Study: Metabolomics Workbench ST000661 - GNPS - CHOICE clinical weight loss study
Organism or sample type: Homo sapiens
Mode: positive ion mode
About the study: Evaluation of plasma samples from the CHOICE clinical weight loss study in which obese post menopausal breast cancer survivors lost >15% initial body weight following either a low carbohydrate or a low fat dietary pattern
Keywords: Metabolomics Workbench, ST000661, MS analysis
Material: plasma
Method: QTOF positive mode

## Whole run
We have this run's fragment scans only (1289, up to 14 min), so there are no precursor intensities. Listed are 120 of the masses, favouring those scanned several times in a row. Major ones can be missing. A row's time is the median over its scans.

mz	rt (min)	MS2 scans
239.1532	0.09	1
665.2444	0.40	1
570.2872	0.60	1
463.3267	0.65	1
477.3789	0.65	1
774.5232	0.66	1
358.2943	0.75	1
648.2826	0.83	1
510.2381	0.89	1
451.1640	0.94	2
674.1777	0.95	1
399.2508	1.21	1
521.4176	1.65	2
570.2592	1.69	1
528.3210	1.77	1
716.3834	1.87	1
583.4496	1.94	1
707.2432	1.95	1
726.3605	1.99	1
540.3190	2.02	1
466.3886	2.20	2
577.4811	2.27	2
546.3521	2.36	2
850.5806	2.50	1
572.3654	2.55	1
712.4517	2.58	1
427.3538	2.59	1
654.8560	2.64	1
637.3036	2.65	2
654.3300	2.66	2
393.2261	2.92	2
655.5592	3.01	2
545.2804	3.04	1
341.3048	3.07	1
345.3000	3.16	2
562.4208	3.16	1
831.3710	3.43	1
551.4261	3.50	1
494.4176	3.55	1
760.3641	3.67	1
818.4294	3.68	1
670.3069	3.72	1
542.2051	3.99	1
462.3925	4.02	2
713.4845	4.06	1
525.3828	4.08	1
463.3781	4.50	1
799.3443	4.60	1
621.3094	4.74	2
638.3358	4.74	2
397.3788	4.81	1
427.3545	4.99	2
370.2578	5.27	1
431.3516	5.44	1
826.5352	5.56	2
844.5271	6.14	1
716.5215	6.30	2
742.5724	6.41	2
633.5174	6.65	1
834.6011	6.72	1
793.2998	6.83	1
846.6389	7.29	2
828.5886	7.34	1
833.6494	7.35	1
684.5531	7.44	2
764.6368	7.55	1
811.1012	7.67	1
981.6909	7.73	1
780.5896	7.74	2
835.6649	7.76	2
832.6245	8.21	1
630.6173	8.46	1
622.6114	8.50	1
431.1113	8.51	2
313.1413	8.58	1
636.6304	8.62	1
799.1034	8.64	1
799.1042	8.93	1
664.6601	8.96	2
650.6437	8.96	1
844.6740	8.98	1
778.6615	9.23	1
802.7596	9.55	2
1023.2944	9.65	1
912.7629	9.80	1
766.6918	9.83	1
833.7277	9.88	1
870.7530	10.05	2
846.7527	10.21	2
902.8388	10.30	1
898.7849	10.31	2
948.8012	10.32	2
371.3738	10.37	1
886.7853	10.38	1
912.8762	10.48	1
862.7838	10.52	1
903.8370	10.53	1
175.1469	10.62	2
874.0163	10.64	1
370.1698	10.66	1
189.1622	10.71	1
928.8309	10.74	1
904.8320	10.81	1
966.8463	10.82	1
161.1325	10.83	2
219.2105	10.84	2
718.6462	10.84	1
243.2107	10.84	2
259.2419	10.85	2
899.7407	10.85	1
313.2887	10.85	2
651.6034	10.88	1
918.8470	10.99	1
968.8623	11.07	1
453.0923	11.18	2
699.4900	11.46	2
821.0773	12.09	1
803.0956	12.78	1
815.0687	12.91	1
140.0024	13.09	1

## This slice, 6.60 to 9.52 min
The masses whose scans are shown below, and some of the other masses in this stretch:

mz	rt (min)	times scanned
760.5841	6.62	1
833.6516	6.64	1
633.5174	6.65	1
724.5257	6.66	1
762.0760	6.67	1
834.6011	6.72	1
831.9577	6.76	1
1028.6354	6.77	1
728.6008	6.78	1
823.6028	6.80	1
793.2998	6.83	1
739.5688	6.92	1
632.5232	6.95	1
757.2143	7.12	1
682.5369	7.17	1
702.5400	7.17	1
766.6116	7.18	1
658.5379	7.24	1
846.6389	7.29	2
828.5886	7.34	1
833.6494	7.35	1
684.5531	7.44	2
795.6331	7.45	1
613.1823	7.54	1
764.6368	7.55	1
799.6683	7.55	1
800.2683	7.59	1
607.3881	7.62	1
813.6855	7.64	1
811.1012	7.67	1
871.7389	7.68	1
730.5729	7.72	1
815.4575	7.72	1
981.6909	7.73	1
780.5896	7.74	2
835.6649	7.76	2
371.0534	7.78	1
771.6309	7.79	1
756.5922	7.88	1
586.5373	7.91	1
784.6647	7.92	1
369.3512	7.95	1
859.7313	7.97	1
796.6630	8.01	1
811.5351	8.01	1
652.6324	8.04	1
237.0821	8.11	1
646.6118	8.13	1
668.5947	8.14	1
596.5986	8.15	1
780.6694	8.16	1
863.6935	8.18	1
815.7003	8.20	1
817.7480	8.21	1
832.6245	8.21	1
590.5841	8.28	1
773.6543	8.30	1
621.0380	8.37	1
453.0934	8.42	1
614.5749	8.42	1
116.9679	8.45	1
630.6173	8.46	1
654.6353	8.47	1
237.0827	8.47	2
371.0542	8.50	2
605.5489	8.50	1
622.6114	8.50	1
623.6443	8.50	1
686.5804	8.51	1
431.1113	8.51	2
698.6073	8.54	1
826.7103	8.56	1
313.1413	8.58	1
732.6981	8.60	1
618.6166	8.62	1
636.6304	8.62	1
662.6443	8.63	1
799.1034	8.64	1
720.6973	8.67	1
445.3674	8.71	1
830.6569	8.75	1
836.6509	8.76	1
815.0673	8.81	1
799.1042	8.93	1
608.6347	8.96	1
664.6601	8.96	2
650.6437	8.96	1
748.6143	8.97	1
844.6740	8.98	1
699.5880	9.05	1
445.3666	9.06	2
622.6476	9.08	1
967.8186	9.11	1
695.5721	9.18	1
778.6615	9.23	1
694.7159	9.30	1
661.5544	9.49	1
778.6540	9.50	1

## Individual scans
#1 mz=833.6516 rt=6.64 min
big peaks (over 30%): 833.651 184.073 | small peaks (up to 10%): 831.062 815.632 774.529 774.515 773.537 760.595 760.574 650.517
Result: Tentatively the lipid SM 44:6;O2 (C49H89N2O6P, [M+H]+). Confidence 0.58.
Assigned peaks:
- m/z 833.651 C49H90N2O6P+ (precursor)
- m/z 184.073 C5H15NO4P+

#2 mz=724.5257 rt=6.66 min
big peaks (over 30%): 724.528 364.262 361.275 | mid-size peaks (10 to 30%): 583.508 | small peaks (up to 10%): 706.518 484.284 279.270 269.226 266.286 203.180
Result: Tentatively the lipid PE O-36:5 (C41H74NO7P, [M+H]+). Confidence 0.59.
Assigned peaks:
- m/z 724.528 C41H75NO7P+ (precursor)
- m/z 706.518 C41H73NO6P+ (loss of H2O)
- m/z 583.508 C39H67O3+
- m/z 484.284 C25H43NO6P+
- m/z 364.262 C18H39NO4P+
- m/z 361.275 C23H37O3+
- m/z 266.286 C18H36N+
- m/z 203.180 C15H23+

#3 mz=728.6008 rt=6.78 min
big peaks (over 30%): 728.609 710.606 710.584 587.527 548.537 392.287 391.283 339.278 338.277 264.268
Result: HexCer 18:1;O2/18:0, C42H81NO8, [M+H]+; hexosylceramide by its class-specific fragments. Double-bond positions are not determined.
Assigned peaks:
- m/z 728.609 C42H82NO8+ (precursor)
- m/z 587.527 C35H71O6+
- m/z 391.283 C24H39O4+
- m/z 264.268 C18H34N+

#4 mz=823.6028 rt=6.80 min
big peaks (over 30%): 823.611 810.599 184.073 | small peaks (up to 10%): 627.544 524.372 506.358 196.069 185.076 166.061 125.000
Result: Best ion formula, uncertain: C47H85NO8P+.

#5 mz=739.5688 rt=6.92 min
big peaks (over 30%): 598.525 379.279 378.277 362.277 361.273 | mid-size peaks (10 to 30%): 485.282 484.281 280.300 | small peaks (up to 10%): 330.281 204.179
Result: Best ion formula, uncertain: C40H81N2NaO6P+. Another ion of the same compound would help confirm this. Confidence 0.52.
Assigned peaks:
- m/z 484.281 C23H44NNaO6P+
- m/z 330.281 C22H36NO+
- m/z 280.300 C19H38N+

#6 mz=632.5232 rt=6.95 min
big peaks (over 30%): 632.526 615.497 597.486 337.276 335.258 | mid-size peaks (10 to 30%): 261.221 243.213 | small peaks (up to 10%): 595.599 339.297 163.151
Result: Ion formula C39H70NO5+; adduct and structure open. Confidence 1.00. Likely class: Glycerolipids.
Assigned peaks:
- m/z 632.526 C39H70NO5+ (precursor)
- m/z 615.497 C39H67O5+ (loss of NH3)
- m/z 597.486 C39H65O4+ (loss of H2O + NH3)
- m/z 335.258 C21H35O3+
- m/z 261.221 C18H29O+

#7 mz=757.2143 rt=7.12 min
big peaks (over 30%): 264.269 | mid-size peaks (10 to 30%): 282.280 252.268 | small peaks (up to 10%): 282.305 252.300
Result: Ranked ion formulas (unconfirmed): C28H41N2O22+, score 0.10.

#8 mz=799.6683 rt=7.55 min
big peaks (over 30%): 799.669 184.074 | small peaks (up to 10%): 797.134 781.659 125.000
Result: [M+H]+ of SM 41:2;O2, C46H91N2O6P (rule-based lipid annotation).
Assigned peaks:
- m/z 799.669 C46H92N2O6P+ (precursor)
- m/z 781.659 C46H90N2O5P+ (loss of H2O)
- m/z 184.074 C5H15NO4P+
- m/z 125.000 C2H6O4P+

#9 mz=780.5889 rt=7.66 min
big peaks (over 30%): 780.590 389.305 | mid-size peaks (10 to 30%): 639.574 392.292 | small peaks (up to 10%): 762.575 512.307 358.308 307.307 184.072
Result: Tentatively the lipid PE O-40:5 (C45H82NO7P, [M+H]+). Confidence 0.52.
Assigned peaks:
- m/z 780.590 C45H83NO7P+ (precursor)
- m/z 639.574 C43H75O3+
- m/z 392.292 C20H43NO4P+
- m/z 389.305 C25H41O3+

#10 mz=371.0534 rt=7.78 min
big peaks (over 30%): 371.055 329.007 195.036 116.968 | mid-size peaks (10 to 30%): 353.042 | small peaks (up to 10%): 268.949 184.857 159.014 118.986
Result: Likely metal adduct ion. Confidence 0.78.

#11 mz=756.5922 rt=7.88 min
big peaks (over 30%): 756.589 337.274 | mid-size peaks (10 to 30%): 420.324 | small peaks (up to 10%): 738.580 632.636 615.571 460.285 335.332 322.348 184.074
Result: Ion formula C43H83NO7P+; adduct and structure open. Confidence 1.00.
Assigned peaks:
- m/z 756.589 C43H83NO7P+ (precursor)
- m/z 738.580 C43H81NO6P+ (loss of H2O)
- m/z 615.571 C41H75O3+
- m/z 460.285 C23H43NO6P+
- m/z 420.324 C22H47NO4P+
- m/z 337.274 C21H37O3+
- m/z 322.348 C22H44N+
- m/z 184.074 C5H15NO4P+

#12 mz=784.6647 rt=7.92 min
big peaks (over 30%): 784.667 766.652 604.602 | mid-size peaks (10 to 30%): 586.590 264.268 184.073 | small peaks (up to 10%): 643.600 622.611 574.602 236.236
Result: Ion formula C46H90NO8+; adduct and structure open. Confidence 1.00.
Assigned peaks:
- m/z 784.667 C46H90NO8+ (precursor)
- m/z 604.602 C40H78NO2+
- m/z 586.590 C40H76NO+
- m/z 264.268 C18H34N+

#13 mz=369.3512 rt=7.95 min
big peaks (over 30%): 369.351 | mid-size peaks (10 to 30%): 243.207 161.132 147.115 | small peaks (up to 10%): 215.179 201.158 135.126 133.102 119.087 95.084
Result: Ion formula C27H45+; adduct and structure open.

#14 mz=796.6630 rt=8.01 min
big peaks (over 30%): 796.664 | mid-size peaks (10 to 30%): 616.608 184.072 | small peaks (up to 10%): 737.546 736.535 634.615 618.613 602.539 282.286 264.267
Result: The fragments point to hexosylceramide: HexCer 18:1;O2/23:1, C47H89NO8, [M+H]+. Double-bond positions are not determined.
Assigned peaks:
- m/z 796.664 C47H90NO8+ (precursor)
- m/z 634.615 C41H80NO3+
- m/z 618.613 C45H78+•
- m/z 602.539 C35H72NO6+

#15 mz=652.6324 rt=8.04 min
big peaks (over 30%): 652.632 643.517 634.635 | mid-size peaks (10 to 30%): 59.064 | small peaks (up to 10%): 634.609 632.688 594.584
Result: Likely inorganic or metal-containing ion. This scan alone may not settle the call. Confidence 0.78.

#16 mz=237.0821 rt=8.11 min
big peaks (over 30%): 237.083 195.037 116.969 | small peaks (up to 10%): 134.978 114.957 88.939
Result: Likely inorganic or metal-containing ion. Confidence 0.93.

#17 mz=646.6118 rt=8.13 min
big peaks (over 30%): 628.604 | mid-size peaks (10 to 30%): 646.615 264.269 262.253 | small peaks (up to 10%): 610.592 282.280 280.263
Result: Ion formula C42H80NO3+; adduct and structure open. Confidence 0.99.
Assigned peaks:
- m/z 646.615 C42H80NO3+ (precursor)
- m/z 628.604 C42H78NO2+ (loss of H2O)
- m/z 610.592 C42H76NO+ (loss of 2 H2O)
- m/z 280.263 C18H34NO+
- m/z 264.269 C18H34N+
- m/z 262.253 C18H32N+

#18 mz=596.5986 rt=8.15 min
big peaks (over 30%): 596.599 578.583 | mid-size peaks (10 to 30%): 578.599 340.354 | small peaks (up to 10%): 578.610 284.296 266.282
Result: Best ion formula, uncertain: C38H78NO3+. Another ion of the same compound would help confirm this.

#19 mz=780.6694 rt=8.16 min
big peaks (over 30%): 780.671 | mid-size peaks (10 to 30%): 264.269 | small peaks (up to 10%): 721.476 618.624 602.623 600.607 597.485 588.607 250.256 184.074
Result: Ion C47H90NO7+, likely [M+H-H2O]+ of C47H91NO8; structure open. Confidence 0.96.
Assigned peaks:
- m/z 780.671 C47H90NO7+ (precursor)
- m/z 602.623 C41H80NO+
- m/z 600.607 C41H78NO+
- m/z 588.607 C40H78NO+
- m/z 264.269 C18H34N+

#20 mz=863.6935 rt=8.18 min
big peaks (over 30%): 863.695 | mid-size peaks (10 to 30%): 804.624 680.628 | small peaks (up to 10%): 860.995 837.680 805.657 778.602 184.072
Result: Ion C49H97N2NaO6P+, likely [M+Na]+ of C49H97N2O6P; structure open. Confidence 0.95.
Assigned peaks:
- m/z 863.695 C49H97N2NaO6P+ (precursor)
- m/z 837.680 C47H95N2NaO6P+ (loss of C2H2)
- m/z 804.624 C46H88NNaO6P+ (loss of C3H9N)

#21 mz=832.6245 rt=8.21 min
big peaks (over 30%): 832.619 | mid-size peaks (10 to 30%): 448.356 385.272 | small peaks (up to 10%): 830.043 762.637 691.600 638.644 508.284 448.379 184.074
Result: Ion formula C49H87NO7P+; adduct and structure open. Confidence 0.98.
Assigned peaks:
- m/z 832.619 C49H87NO7P+ (precursor)
- m/z 508.284 C27H43NO6P+
- m/z 448.379 C28H50NO3+
- m/z 385.272 C18H42O6P+
- m/z 184.074 C5H15NO4P+

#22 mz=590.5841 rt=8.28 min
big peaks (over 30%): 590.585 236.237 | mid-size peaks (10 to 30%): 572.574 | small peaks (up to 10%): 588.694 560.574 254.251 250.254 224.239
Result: [M+H-H2O]+ of Cer 39:1;O2, C39H77NO3. Confidence 0.97.
Assigned peaks:
- m/z 590.585 C39H76NO2+ (precursor)
- m/z 250.254 C17H32N+
- m/z 236.237 C16H30N+
- m/z 224.239 C15H30N+

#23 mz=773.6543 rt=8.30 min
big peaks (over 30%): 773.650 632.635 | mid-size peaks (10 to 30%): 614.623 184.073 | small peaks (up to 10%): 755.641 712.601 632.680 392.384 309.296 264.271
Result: Ion formula C44H90N2O6P+; adduct and structure open. Confidence 1.00.
Assigned peaks:
- m/z 773.650 C44H90N2O6P+ (precursor)
- m/z 755.641 C44H88N2O5P+ (loss of H2O)
- m/z 712.601 C42H83NO5P+ (loss of C2H7NO)
- m/z 632.635 C42H82NO2+
- m/z 614.623 C42H80NO+
- m/z 184.073 C5H15NO4P+

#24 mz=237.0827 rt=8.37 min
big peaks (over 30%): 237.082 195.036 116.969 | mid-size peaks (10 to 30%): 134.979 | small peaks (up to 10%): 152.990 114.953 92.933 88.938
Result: Likely inorganic or metal-containing ion. Confidence 0.93.

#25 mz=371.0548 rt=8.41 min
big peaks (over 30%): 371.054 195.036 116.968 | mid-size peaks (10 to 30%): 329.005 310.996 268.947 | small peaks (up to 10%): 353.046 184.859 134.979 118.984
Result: Likely metal adduct ion. Confidence 0.78.

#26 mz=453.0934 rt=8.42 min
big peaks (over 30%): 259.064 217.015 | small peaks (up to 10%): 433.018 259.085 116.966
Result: Ranked ion formulas (unconfirmed): C14H23N4O9P2+, score 0.09.

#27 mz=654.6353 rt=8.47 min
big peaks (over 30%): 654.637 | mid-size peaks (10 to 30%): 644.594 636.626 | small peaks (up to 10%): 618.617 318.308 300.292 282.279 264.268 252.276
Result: Best ion formula, uncertain: C41H84NO4+. This scan alone may not settle the call.

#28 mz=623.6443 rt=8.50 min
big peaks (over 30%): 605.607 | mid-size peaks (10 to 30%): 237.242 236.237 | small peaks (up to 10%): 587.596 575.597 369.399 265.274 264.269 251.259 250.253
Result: Best ion formula, uncertain: C40H83N2O2+. Another ion of the same compound would help confirm this.

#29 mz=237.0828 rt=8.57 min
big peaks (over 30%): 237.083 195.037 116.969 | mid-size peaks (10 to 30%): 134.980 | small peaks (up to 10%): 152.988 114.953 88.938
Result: Likely inorganic or metal-containing ion. Confidence 0.93.

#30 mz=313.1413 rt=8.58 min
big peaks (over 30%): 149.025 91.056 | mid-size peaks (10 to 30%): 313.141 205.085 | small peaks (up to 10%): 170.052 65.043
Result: Best ion formula, uncertain: C19H21O4+. This scan alone may not settle the call. Some main peaks are unassigned, so the spectrum may be mixed.

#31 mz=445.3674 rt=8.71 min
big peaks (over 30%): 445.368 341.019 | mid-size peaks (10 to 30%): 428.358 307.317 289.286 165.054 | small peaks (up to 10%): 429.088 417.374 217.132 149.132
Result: Best ion formula, uncertain: C29H49O3+. This scan alone may not settle the call.

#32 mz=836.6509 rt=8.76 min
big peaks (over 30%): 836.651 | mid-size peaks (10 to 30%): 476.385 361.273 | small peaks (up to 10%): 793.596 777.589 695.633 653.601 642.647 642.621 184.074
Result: Precursor loses C2H8NO4P to 695.633. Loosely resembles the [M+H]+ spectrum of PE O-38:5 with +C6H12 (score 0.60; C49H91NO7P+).

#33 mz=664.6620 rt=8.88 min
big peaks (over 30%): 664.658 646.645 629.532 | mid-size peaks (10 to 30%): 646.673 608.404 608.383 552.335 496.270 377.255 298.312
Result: Best ion formula, uncertain: C43H86NO3+. This scan alone may not settle the call.

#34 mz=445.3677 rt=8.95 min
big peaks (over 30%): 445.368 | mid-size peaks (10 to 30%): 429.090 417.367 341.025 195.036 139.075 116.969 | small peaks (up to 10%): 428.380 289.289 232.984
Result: Best ion formula, uncertain: C29H49O3+. This scan alone may not settle the call.

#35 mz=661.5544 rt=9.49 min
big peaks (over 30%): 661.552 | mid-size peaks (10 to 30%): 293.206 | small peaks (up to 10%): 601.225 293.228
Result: Best ion formula, uncertain: C43H74NaO3+. Another ion of the same compound would help confirm this.

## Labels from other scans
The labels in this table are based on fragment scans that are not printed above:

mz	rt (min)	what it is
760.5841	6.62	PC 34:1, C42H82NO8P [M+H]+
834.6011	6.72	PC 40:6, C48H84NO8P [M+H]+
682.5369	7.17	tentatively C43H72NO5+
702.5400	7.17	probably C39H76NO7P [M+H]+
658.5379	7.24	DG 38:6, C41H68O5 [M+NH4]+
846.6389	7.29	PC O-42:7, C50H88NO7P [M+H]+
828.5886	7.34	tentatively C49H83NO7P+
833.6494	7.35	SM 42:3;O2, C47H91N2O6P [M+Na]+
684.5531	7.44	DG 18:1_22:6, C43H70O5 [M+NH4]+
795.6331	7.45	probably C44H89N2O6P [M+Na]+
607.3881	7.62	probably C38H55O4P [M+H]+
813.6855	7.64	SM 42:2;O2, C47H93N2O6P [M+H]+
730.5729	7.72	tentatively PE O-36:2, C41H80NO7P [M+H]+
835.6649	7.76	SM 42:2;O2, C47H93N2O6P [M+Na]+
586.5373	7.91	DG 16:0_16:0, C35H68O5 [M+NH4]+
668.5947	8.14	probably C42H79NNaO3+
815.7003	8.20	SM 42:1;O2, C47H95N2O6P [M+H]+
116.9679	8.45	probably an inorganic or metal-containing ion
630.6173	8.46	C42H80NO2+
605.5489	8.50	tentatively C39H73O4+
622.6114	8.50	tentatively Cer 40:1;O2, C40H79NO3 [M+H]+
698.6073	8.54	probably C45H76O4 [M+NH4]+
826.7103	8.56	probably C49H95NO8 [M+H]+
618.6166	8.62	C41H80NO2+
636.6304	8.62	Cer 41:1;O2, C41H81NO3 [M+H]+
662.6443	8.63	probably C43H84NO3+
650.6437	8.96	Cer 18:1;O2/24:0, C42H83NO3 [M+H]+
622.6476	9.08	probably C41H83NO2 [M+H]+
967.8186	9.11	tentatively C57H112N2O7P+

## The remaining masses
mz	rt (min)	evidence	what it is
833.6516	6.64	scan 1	tentatively SM 44:6;O2, C49H89N2O6P [M+H]+
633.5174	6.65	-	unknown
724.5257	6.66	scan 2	tentatively PE O-36:5, C41H74NO7P [M+H]+
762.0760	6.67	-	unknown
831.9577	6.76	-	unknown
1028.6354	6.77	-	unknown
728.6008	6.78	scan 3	HexCer 18:1;O2/18:0, C42H81NO8 [M+H]+
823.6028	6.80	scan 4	perhaps an isotope peak of C47H85NO8P+
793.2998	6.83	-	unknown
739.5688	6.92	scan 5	tentatively C40H81N2NaO6P+
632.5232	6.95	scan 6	C39H70NO5+
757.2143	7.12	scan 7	unknown
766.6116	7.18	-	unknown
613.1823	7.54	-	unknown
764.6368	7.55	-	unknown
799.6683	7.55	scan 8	SM 41:2;O2, C46H91N2O6P [M+H]+
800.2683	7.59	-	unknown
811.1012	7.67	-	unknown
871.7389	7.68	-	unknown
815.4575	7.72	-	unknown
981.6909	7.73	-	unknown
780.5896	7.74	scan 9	tentatively PE O-40:5, C45H82NO7P [M+H]+
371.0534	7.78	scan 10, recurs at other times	probably a metal adduct ion (perhaps background, or a peak's tail)
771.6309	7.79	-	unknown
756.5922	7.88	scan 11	C43H83NO7P+
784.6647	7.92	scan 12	C46H90NO8+
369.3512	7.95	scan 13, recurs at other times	probably C27H45+ (perhaps background, or a peak's tail)
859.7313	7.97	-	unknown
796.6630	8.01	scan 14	HexCer 18:1;O2/23:1, C47H89NO8 [M+H]+
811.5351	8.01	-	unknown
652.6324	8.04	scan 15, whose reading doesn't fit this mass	unknown
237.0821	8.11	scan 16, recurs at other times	probably an inorganic or metal-containing ion (perhaps background, or a peak's tail)
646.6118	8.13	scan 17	C42H80NO3+
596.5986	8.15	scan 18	tentatively C38H78NO3+
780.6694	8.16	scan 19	probably C47H91NO8 [M+H-H2O]+
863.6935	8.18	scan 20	probably C49H97N2O6P [M+Na]+
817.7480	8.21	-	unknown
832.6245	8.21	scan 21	C49H87NO7P+
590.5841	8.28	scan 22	Cer 39:1;O2, C39H77NO3 [M+H-H2O]+
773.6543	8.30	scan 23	C44H90N2O6P+
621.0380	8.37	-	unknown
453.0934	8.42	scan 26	unknown
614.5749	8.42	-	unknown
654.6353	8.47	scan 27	tentatively C41H84NO4+
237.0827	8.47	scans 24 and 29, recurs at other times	probably an inorganic or metal-containing ion (perhaps background, or a peak's tail)
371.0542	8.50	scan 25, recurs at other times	probably a metal adduct ion (perhaps background, or a peak's tail)
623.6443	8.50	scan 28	tentatively C40H83N2O2+
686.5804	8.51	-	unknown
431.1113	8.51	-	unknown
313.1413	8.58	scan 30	tentatively C19H21O4+ (the spectrum may be mixed)
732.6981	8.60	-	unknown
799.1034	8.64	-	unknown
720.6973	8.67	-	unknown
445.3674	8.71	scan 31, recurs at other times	tentatively C29H49O3+ (perhaps background, or a peak's tail)
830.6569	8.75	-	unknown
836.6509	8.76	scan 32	unknown
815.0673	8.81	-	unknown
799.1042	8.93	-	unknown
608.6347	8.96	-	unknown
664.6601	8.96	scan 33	tentatively C43H86NO3+
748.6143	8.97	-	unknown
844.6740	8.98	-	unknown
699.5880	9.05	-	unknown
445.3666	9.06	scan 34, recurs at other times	tentatively C29H49O3+ (perhaps background, or a peak's tail)
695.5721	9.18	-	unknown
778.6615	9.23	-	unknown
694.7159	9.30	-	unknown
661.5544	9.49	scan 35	tentatively C43H74NaO3+
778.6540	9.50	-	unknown